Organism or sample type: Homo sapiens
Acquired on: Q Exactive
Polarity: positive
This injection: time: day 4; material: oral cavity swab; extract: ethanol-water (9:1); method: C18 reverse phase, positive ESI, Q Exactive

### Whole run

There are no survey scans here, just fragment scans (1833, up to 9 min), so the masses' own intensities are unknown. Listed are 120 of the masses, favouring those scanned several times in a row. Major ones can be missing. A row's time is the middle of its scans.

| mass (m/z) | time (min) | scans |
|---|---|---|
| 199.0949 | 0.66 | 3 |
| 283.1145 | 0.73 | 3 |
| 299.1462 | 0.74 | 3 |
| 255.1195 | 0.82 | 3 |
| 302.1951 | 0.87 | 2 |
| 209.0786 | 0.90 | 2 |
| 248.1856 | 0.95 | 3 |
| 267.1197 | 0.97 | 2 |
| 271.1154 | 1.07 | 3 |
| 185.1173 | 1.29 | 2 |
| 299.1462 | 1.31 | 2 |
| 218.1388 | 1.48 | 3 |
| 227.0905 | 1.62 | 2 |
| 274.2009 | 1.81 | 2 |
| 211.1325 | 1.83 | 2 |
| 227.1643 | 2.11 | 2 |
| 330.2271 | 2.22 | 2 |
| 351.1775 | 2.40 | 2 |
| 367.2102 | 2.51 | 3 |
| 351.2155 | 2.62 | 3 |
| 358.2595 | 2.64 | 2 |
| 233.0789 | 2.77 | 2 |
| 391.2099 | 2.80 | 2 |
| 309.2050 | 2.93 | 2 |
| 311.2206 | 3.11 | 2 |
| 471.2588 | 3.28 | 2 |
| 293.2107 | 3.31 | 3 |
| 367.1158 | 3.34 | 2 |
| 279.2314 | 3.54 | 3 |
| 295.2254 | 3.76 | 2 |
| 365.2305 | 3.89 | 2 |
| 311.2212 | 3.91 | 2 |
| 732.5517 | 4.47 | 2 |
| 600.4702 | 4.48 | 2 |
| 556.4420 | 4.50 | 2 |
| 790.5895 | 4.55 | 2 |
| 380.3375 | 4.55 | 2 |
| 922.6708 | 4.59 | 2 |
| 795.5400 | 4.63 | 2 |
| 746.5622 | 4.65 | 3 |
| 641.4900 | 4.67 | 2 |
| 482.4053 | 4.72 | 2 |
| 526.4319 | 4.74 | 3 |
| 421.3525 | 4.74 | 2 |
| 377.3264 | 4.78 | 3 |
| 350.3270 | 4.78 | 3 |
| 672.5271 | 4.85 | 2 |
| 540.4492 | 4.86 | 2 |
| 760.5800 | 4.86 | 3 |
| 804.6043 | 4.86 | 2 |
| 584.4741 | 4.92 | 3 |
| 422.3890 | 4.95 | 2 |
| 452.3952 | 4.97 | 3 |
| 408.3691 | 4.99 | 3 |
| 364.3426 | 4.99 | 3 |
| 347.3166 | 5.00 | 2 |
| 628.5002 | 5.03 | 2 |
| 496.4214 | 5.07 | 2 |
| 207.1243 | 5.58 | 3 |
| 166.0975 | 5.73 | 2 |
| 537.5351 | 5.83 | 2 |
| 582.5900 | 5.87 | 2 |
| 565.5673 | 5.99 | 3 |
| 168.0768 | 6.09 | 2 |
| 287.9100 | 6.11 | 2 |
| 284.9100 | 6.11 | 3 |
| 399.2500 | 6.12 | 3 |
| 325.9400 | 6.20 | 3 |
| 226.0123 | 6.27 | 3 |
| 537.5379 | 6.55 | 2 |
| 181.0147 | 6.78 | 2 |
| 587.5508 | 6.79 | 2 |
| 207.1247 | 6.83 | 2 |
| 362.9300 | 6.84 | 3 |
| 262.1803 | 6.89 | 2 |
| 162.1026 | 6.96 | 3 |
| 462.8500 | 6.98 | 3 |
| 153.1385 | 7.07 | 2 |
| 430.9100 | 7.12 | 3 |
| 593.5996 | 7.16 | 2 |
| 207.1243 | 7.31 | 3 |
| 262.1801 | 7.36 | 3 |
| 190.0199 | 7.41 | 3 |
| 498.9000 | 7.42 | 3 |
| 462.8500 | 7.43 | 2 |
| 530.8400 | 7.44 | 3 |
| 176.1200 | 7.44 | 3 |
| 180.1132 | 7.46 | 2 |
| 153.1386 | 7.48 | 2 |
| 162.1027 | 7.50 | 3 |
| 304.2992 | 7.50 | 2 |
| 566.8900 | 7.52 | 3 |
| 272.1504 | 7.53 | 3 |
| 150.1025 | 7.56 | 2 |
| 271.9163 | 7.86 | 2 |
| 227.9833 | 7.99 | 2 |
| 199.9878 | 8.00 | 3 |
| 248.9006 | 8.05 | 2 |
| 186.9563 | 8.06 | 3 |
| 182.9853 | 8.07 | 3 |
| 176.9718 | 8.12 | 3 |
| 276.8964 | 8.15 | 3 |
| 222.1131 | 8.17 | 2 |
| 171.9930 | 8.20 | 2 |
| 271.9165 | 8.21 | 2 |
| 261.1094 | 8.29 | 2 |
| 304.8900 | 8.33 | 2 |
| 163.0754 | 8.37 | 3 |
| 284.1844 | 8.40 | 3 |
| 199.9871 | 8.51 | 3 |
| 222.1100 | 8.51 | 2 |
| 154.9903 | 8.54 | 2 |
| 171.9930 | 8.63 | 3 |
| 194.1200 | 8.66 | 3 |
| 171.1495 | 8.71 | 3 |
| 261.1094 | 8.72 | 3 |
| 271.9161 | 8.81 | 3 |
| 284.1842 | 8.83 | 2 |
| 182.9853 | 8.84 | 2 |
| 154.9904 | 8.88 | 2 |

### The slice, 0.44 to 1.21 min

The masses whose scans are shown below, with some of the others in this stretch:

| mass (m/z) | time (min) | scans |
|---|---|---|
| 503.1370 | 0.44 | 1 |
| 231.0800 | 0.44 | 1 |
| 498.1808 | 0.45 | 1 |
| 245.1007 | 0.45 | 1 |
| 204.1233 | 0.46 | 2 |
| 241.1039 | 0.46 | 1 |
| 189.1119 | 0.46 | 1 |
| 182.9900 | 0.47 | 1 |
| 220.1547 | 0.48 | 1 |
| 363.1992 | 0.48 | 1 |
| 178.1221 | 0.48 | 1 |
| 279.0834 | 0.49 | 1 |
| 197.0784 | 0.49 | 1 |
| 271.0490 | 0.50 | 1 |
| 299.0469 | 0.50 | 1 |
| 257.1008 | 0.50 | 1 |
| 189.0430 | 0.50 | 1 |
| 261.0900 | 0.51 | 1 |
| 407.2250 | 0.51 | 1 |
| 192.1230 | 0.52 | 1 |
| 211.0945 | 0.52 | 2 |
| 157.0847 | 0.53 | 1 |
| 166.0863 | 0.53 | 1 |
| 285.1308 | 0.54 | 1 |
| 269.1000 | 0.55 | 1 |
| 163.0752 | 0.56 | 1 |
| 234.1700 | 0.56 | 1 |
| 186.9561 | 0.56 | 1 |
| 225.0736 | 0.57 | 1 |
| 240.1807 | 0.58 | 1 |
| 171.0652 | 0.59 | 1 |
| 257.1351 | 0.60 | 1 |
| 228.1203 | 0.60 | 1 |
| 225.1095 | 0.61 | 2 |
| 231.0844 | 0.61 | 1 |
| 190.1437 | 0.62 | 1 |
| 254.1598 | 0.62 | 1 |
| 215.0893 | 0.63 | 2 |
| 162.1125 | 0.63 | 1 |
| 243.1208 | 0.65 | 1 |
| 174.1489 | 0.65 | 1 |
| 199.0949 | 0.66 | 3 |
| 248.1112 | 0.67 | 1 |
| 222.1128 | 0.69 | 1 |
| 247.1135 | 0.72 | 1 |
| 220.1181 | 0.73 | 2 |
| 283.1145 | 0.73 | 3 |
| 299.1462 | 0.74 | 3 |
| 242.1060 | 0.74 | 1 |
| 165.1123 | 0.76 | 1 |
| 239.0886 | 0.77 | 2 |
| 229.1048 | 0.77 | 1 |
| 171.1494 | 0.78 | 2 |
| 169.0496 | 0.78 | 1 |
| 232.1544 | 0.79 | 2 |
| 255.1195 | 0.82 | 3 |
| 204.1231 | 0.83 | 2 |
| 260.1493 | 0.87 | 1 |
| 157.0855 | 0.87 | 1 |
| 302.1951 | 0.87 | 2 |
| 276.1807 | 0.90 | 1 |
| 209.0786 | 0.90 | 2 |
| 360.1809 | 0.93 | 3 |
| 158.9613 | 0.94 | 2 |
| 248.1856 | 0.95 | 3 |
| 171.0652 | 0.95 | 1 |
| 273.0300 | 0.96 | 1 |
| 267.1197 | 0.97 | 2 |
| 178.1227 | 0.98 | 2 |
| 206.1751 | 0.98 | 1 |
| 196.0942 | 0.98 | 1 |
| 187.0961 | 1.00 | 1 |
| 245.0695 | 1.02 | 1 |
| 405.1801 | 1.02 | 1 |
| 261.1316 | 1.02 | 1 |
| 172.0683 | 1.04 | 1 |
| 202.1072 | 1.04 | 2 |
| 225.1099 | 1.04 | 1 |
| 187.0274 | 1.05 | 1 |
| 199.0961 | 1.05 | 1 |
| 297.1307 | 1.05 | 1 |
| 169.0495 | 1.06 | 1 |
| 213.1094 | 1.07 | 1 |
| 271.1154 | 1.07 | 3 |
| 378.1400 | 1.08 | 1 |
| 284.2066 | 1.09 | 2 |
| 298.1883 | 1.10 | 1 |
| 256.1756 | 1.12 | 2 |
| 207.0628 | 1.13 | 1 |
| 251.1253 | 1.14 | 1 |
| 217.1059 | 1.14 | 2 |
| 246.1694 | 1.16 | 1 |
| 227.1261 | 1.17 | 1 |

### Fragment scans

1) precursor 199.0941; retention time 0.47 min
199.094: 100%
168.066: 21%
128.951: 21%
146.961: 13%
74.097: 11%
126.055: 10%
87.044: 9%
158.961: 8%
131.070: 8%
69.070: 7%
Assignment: Ion C8H16NaO4+, likely [M+Na]+ of C8H16O4; structure open.

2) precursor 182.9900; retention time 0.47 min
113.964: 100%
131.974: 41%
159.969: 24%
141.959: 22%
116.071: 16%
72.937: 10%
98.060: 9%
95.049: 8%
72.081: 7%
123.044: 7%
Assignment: Likely inorganic or metal-containing ion. A better scan would help confirm this. Confidence 0.78.

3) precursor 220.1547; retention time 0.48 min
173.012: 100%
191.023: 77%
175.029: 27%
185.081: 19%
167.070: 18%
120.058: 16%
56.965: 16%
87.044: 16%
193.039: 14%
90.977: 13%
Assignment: Ion formula C10H22NO4+; adduct and structure open. A better scan would help confirm this. Much of the strong signal is not assigned to this ion.

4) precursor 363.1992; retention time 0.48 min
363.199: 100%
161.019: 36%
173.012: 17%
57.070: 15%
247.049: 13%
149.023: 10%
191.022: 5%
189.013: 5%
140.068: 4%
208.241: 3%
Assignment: [M+Na]+ of C16H28N4O4; probably prolylprolyllysine, NCCCCC(NC(=O)C1CCCN1C(=O)C1CCCN1)C(=O)O or a near isomer. This ion alone may not settle the call. Confidence 0.73.
Peaks:
363.199 = C16H28N4NaO4+ (precursor)
161.019 = C5H4N3NaO2+•
149.023 = C8H5O3+
140.068 = C5H11NNaO2+
57.070 = C4H9+

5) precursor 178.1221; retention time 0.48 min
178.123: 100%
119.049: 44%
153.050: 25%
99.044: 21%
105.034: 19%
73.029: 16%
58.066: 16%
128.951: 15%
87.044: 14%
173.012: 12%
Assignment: [M]+ of C11H16NO, probably trimethyl(phenacyl)azanium, C[N+](C)(C)CC(=O)c1ccccc1.

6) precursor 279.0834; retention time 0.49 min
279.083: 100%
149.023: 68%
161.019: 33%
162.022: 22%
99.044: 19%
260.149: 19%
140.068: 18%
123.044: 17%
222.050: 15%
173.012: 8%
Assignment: Tentative composition C12H16NaO6+. A better scan would help confirm this. Confidence 0.84.
Peaks:
279.083 = C12H16NaO6+ (precursor)
222.050 = C9H11NaO5+•
149.023 = C8H5O3+
123.044 = C7H7O2+
99.044 = C5H7O2+

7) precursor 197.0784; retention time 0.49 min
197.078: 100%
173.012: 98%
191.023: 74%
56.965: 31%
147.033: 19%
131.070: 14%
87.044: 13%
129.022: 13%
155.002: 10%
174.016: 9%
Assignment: Tentative composition C8H14NaO4+. A better scan would help confirm this. Much of the strong signal is not assigned to this ion.

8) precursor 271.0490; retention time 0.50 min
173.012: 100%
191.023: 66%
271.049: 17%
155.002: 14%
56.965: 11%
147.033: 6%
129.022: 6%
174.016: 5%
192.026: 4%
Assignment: Likely metal adduct ion. Confidence 0.67.

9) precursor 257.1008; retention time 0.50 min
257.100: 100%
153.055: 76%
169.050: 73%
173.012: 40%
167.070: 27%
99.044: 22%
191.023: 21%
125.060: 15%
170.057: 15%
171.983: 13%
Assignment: Small ions: 125.060 C7H9O2+.

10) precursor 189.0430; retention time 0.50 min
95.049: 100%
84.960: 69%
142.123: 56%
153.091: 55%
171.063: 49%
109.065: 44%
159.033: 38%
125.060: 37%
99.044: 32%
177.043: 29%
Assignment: Mass differences fit CH2O to 159.033.

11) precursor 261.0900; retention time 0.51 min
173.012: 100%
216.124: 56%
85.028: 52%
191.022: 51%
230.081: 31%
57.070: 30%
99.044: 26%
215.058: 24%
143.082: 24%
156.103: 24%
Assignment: Small ions: 156.103 C8H14NO2+, 85.028 C4H5O2+, 57.070 C4H9+.

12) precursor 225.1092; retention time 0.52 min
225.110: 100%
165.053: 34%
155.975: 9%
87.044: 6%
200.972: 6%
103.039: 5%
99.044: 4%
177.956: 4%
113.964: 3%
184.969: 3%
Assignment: Ion C10H18NaO4+, likely [M+Na]+ of C10H18O4; structure open. Confidence 0.81.
Peaks:
225.110 = C10H18NaO4+ (precursor)
165.053 = C7H10NaO3+ loss of C3H8O
103.039 = C4H7O3+
99.044 = C5H7O2+
87.044 = C4H7O2+

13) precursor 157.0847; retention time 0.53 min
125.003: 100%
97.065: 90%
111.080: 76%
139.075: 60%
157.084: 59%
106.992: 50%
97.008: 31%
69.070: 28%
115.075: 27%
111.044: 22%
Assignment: Tentative composition C6H14NaO3+. A better scan would help confirm this.

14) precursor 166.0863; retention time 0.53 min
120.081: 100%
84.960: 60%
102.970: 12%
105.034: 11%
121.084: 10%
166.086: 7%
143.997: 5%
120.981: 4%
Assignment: [M+H]+ of C9H11NO2, probably Phenylalanine, NC(Cc1ccccc1)C(=O)O. Confidence 0.83.
Ranked candidates for C9H11NO2 [M+H]+:
Phenylalanine, NC(Cc1ccccc1)C(=O)O (0.83)
none of these (0.17)
Peaks:
166.086 = C9H12NO2+ (precursor)
120.081 = C8H10N+ phenylalanine immonium
105.034 = C7H5O+ loss of C2H7NO

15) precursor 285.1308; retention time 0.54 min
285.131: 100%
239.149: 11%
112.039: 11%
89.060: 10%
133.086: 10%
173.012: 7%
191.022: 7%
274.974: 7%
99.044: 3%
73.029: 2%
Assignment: Small ions: 112.039 C5H6NO2+, 89.060 C4H9O2+, 73.029 C3H5O2+. Commonly read as 89.060 (polyethylene glycol unit), though other structures fit.

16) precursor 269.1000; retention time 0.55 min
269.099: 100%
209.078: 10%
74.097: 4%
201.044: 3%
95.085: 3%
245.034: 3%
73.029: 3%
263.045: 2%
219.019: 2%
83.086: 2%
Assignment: Tentative composition C11H18NaO6+. Confidence 0.64.
Peaks:
269.099 = C11H18NaO6+ (precursor)
209.078 = C9H14NaO4+ loss of C2H4O2
95.085 = C7H11+
83.086 = C6H11+
73.029 = C3H5O2+

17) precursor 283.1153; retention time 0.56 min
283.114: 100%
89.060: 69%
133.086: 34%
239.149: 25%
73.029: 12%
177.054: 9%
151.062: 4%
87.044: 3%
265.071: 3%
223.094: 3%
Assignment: Tentative composition C12H20NaO6+. Confidence 0.52.
Peaks:
283.114 = C12H20NaO6+ (precursor)
223.094 = C10H16NaO4+ loss of C2H4O2
177.054 = C10H9O3+
133.086 = C6H13O3+
89.060 = C4H9O2+
87.044 = C4H7O2+
73.029 = C3H5O2+

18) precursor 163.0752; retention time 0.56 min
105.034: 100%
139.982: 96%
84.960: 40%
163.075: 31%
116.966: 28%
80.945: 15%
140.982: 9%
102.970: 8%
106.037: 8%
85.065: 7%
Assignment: Ion formula C10H11O2+; adduct and structure open. Much of the strong signal is not assigned to this ion.

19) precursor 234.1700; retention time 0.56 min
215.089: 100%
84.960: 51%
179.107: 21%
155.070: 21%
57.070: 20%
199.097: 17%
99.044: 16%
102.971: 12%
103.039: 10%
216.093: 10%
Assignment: Tentative composition C11H24NO4+. A better scan would help confirm this.

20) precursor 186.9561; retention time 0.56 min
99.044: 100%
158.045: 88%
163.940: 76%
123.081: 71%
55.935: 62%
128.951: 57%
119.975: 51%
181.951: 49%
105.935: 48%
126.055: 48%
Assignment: Probably not a sample metabolite as such: iron adduct ion, FeC4H5NO4+. Confidence 0.91.

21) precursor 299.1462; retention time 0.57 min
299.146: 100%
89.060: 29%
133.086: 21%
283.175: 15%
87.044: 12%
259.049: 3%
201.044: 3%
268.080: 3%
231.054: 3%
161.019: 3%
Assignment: Ion C13H24NaO6+, likely [M+Na]+ of C13H24O6; structure open. A better scan would help confirm this. Confidence 0.71.
Peaks:
299.146 = C13H24NaO6+ (precursor)
133.086 = C6H13O3+
89.060 = C4H9O2+
87.044 = C4H7O2+

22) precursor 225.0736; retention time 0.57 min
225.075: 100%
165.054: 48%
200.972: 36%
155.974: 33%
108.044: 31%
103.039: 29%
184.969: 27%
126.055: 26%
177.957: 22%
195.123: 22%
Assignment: Ion formula C9H14NaO5+; adduct and structure open. A better scan would help confirm this.

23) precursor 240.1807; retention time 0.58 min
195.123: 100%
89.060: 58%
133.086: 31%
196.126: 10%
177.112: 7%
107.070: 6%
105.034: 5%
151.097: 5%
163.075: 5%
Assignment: [M+NH4]+ of C10H22O5, probably 3,6,9,12-Tetraoxatetradecan-1-ol, CCOCCOCCOCCOCCO. Confidence 0.73.
Ranked candidates for C10H22O5 [M+NH4]+:
3,6,9,12-Tetraoxatetradecan-1-ol, CCOCCOCCOCCOCCO (0.73)
none of these (0.27)
Peaks:
195.123 = C8H19O5+ loss of C2H7N
177.112 = C8H17O4+
151.097 = C6H15O4+ (*OCCOCCOCCO)
107.070 = C4H11O3+ (*OCCOCCO)
89.060 = C4H9O2+

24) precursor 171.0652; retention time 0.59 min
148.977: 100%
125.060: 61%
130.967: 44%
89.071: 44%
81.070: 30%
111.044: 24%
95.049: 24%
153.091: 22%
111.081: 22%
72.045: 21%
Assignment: Ion C8H11O4+, likely [M+H]+ of C8H10O4; structure open. Much of the strong signal is not assigned to this ion.

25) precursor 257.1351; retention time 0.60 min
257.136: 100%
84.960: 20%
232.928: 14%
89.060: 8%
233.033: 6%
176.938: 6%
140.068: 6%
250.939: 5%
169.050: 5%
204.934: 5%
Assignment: Small ions: 89.060 C4H9O2+. Commonly read as 89.060 (polyethylene glycol unit), though other structures fit.

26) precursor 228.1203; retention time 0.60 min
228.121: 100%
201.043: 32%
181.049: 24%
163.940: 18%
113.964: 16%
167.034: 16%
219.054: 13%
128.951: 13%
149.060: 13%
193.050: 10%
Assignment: Tentative composition C9H19NNaO4+. A better scan would help confirm this.

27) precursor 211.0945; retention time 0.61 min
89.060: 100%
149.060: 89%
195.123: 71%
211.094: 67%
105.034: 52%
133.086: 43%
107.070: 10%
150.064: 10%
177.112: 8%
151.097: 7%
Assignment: Tentative composition C9H16NaO4+. This spectrum alone may not be enough to confirm it. Confidence 0.66.
Peaks:
211.094 = C9H16NaO4+ (precursor)
151.097 = C6H15O4+ loss of C3HNa
133.086 = C6H13O3+ loss of C3H3NaO
107.070 = C4H11O3+
105.034 = C7H5O+
89.060 = C4H9O2+

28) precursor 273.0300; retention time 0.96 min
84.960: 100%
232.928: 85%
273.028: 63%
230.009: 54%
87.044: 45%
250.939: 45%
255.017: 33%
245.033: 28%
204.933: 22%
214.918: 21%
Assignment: Unassigned.

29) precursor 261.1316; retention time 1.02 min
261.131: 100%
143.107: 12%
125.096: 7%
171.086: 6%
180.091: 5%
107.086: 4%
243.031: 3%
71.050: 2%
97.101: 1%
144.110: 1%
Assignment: Small ions: 107.086 C8H11+, 97.101 C7H13+, 71.050 C4H7O+.

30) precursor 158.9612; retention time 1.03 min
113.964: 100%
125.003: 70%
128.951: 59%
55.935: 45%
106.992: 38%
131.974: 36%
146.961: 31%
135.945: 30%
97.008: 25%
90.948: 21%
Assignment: Likely inorganic or metal-containing ion. Confidence 0.80.

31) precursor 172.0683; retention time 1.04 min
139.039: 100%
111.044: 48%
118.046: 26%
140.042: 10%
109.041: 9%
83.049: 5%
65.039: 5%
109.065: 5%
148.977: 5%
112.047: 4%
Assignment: Ion C8H11O4+, likely [M+H]+ of C8H10O4; structure open. What was isolated is the M+1 isotope of that ion. Confidence 0.93.

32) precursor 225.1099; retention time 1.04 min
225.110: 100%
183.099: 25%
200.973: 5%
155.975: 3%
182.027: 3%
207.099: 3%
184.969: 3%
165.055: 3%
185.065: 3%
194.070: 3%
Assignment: Ion C10H18NaO4+, likely [M+Na]+ of C10H18O4; structure open. A better scan would help confirm this. Confidence 0.78.
Peaks:
225.110 = C10H18NaO4+ (precursor)
207.099 = C10H16NaO3+ loss of H2O
183.099 = C8H16NaO3+ loss of C2H2O

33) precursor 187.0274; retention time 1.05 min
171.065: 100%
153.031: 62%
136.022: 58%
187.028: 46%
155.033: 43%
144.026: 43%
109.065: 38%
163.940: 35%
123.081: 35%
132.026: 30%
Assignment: Unknown.

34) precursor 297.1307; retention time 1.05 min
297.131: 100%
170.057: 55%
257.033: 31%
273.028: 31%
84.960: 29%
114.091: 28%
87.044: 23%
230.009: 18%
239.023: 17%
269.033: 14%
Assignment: Tentative composition C13H22NaO6+. This ion alone may not settle the call.

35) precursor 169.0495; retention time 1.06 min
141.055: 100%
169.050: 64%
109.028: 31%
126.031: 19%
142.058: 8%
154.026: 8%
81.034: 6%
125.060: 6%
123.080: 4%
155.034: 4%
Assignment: Ion C8H9O4+, likely [M+H]+ of C8H8O4; structure open. Confidence 0.83.
Peaks:
169.050 = C8H9O4+ (precursor)
141.055 = C7H9O3+ loss of CO
126.031 = C6H6O3+•
125.060 = C7H9O2+ loss of CO2
109.028 = C6H5O2+ loss of C2H4O2
81.034 = C5H5O+ loss of C3H4O3

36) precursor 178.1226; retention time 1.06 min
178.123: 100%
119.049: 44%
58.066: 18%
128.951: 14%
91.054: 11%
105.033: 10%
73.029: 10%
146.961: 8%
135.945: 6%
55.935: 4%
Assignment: Ion C11H16NO+, likely [M]+ of C11H16NO; structure open. Confidence 0.82.
Ranked candidates for C11H16NO [M]+:
trimethyl(phenacyl)azanium, C[N+](C)(C)CC(=O)c1ccccc1 (0.51)
none of these (0.49)
Peaks:
178.123 = C11H16NO+ (precursor)
119.049 = C8H7O+ loss of C3H9N
105.033 = C7H5O+ loss of C4H11N
91.054 = C7H7+ loss of C4H9NO
58.066 = C3H8N+

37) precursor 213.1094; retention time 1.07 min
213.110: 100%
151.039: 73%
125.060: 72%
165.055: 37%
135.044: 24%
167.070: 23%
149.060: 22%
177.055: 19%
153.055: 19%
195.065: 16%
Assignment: Tentative composition C9H18NaO4+. This spectrum alone may not be enough to confirm it. Much of the strong signal is not assigned to this ion.

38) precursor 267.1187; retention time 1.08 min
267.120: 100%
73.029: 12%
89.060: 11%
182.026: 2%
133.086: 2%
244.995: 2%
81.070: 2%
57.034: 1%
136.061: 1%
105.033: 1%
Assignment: Tentative composition C12H20NaO5+. A better scan would help confirm this. Confidence 0.71.
Peaks:
267.120 = C12H20NaO5+ (precursor)
133.086 = C6H13O3+
105.033 = C7H5O+
89.060 = C4H9O2+
81.070 = C6H9+
73.029 = C3H5O2+
57.034 = C3H5O+

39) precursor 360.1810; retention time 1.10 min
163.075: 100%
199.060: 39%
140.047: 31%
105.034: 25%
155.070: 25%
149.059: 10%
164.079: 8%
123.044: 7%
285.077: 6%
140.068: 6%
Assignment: Tentative composition C20H26NO5+. Confidence 0.81.
Ranked candidates for C20H22O5 [M+NH4]+:
Di(propylene glycol) dibenzoate, CC(COCC(C)OC(=O)c1ccccc1)OC(=O)c1ccccc1 (0.31)
2-(2-benzoyloxypropoxy)propyl benzoate, CC(COC(=O)c1ccccc1)OCC(C)OC(=O)c1ccccc1 (0.10)
3-(3-benzoyloxypropoxy)propyl benzoate, O=C(OCCCOCCCOC(=O)c1ccccc1)c1ccccc1 (0.09)
2-(1-benzoyloxypropan-2-yloxy)propyl benzoate, CC(COC(=O)c1ccccc1)OC(C)COC(=O)c1ccccc1 (0.04)
none of these (0.46)
Peaks:
199.060 = C9H11O5+
163.075 = C10H11O2+
155.070 = C8H11O3+
149.059 = C9H9O2+
140.047 = C7H8O3+•
123.044 = C7H7O2+
105.034 = C7H5O+

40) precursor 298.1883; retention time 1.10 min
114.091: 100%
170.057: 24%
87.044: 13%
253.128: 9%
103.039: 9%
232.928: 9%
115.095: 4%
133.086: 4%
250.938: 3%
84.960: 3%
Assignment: Tentative composition C12H28NO7+. A better scan would help confirm this. Confidence 0.72.
Peaks:
253.128 = C10H21O7+ loss of C2H7N
103.039 = C4H7O3+
87.044 = C4H7O2+

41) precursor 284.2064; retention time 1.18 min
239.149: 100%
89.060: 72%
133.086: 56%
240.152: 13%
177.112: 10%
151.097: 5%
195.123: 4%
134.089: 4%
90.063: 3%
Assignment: Tentatively 3,6,9,12,15-Pentaoxaheptadecan-1-ol, CCOCCOCCOCCOCCOCCO (C12H26O6, [M+NH4]+). Confidence 0.55.
Ranked candidates for C12H26O6 [M+NH4]+:
3,6,9,12,15-Pentaoxaheptadecan-1-ol, CCOCCOCCOCCOCCOCCO (0.55)
none of these (0.45)
Peaks:
239.149 = C10H23O6+ loss of C2H7N
151.097 = C6H15O4+
133.086 = C6H13O3+
89.060 = C4H9O2+

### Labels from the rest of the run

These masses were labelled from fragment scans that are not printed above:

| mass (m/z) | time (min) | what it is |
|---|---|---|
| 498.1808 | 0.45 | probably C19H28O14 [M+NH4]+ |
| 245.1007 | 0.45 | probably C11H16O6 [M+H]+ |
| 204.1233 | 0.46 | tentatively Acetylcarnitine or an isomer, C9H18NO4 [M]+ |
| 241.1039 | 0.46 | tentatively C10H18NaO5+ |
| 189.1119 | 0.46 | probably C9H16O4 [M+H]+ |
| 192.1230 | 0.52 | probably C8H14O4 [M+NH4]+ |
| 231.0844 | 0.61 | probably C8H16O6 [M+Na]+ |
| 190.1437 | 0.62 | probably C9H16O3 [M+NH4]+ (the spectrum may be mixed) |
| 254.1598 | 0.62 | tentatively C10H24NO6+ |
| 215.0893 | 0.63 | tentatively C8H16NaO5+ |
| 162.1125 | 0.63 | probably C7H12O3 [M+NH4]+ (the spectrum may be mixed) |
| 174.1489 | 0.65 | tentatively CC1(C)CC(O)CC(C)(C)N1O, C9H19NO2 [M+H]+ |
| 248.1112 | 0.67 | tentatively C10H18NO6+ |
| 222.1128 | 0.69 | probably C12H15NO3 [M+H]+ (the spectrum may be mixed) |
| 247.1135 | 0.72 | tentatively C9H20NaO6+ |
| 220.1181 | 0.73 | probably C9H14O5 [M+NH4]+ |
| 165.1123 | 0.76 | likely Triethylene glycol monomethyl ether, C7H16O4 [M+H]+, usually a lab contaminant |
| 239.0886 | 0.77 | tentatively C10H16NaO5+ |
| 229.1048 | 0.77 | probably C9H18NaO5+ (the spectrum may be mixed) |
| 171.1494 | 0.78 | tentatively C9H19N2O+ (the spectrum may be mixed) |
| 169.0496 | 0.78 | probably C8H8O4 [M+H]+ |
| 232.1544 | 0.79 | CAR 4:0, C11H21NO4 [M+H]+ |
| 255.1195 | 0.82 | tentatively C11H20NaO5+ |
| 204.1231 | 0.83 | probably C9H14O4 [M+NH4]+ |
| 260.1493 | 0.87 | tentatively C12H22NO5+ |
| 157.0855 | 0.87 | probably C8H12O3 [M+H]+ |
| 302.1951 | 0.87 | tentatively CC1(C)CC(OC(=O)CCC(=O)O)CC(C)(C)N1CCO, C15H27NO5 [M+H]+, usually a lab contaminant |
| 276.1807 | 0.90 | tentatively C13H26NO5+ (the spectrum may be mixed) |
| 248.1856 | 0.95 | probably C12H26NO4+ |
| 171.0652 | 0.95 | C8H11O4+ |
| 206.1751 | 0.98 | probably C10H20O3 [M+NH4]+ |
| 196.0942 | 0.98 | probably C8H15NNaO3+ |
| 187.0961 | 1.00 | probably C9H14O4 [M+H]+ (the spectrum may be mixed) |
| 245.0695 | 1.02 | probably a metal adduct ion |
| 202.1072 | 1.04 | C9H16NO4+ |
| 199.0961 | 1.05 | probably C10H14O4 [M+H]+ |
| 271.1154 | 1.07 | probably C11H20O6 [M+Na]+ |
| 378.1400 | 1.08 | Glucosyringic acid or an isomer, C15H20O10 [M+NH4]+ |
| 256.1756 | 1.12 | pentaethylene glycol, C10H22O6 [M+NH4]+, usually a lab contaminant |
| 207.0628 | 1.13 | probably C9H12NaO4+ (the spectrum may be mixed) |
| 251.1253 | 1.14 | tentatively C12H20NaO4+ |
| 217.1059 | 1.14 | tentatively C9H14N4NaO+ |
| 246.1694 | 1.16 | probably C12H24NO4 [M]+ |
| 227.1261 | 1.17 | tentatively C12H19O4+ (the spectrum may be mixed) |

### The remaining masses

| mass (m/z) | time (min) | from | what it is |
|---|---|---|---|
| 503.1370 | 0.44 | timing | probably [M+Na]+ of the molecule that gives 498.1808 (C19H28O14) |
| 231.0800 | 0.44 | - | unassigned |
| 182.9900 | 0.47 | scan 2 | probably an inorganic or metal-containing ion |
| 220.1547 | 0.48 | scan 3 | probably C10H22NO4+ (the spectrum may be mixed) |
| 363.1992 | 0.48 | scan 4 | likely prolylprolyllysine or an isomer, C16H28N4O4 [M+Na]+ |
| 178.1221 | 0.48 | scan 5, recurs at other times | likely trimethyl(phenacyl)azanium, C11H16NO [M]+ (perhaps background, or a peak's tail) |
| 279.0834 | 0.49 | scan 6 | tentatively C12H16NaO6+ |
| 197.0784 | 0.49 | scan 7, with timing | probably [M+Na]+ of the molecule that gives 192.1230 (C8H14O4) |
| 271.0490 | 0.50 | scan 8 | probably a metal adduct ion |
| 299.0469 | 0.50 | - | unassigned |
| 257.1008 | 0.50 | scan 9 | unassigned |
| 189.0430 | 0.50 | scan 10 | unassigned |
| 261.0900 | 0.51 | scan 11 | unassigned |
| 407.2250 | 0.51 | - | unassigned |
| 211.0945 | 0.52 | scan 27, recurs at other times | tentatively C9H16NaO4+ (perhaps background, or a peak's tail) |
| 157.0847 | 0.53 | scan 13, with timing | tentatively C6H14NaO3+, though it may just be [M+H-H2O]+ of the molecule that gives 192.1230 (C8H14O4) |
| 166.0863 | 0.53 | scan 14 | likely Phenylalanine, C9H11NO2 [M+H]+ |
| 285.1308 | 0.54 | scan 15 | unassigned |
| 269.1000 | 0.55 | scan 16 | tentatively C11H18NaO6+ |
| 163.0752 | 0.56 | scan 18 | probably C10H11O2+ (the spectrum may be mixed) |
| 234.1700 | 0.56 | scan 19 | tentatively C11H24NO4+ |
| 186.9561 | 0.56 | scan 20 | probably an iron adduct ion |
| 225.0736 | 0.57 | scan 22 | probably C9H14NaO5+ |
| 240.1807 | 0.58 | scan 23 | likely 3,6,9,12-Tetraoxatetradecan-1-ol, C10H22O5 [M+NH4]+, usually a lab contaminant |
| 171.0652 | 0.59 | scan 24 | probably C8H10O4 [M+H]+ (the spectrum may be mixed) |
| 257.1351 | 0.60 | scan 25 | unassigned |
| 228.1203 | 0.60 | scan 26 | tentatively C9H19NNaO4+ |
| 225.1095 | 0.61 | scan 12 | probably C10H18O4 [M+Na]+ |
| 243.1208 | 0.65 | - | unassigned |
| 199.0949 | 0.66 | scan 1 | probably C8H16O4 [M+Na]+ |
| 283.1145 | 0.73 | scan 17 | tentatively C12H20NaO6+ |
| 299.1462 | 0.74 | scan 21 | probably C13H24O6 [M+Na]+ |
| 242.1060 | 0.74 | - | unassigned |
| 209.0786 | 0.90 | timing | probably [M+Na]+ of the molecule that gives 204.1231 (C9H14O4) |
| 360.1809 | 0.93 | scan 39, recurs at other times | tentatively C20H26NO5+ (perhaps background, or a peak's tail) |
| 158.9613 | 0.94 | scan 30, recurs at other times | probably an inorganic or metal-containing ion (perhaps background, or a peak's tail) |
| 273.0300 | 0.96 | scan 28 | unassigned |
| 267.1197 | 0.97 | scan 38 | tentatively C12H20NaO5+ |
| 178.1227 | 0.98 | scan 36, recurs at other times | probably C11H16NO [M]+ (perhaps background, or a peak's tail) |
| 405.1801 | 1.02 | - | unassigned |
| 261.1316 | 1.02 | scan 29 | unassigned |
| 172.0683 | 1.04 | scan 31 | perhaps an isotope peak of C8H11O4+ |
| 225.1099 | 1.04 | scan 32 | probably C10H18O4 [M+Na]+ |
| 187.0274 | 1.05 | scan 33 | unassigned |
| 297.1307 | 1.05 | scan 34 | tentatively C13H22NaO6+ |
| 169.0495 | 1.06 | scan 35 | probably C8H8O4 [M+H]+ |
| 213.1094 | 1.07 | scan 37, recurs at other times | tentatively C9H18NaO4+ (the spectrum may be mixed) (perhaps background, or a peak's tail) |
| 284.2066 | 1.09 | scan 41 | tentatively 3,6,9,12,15-Pentaoxaheptadecan-1-ol, C12H26O6 [M+NH4]+, usually a lab contaminant |
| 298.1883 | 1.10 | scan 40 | tentatively C12H28NO7+ |

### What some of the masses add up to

- At 0.45 min, 2 masses probably come from one molecule, C19H28O14: 498.1808 [M+NH4]+ and 503.1370 [M+Na]+.
- At 0.52 min, 2 masses probably come from one molecule, C8H14O4: 192.1230 [M+NH4]+ and 197.0784 [M+Na]+.
- At 0.83 min, 2 masses probably come from one molecule, C9H14O4: 204.1231 [M+NH4]+ and 209.0786 [M+Na]+.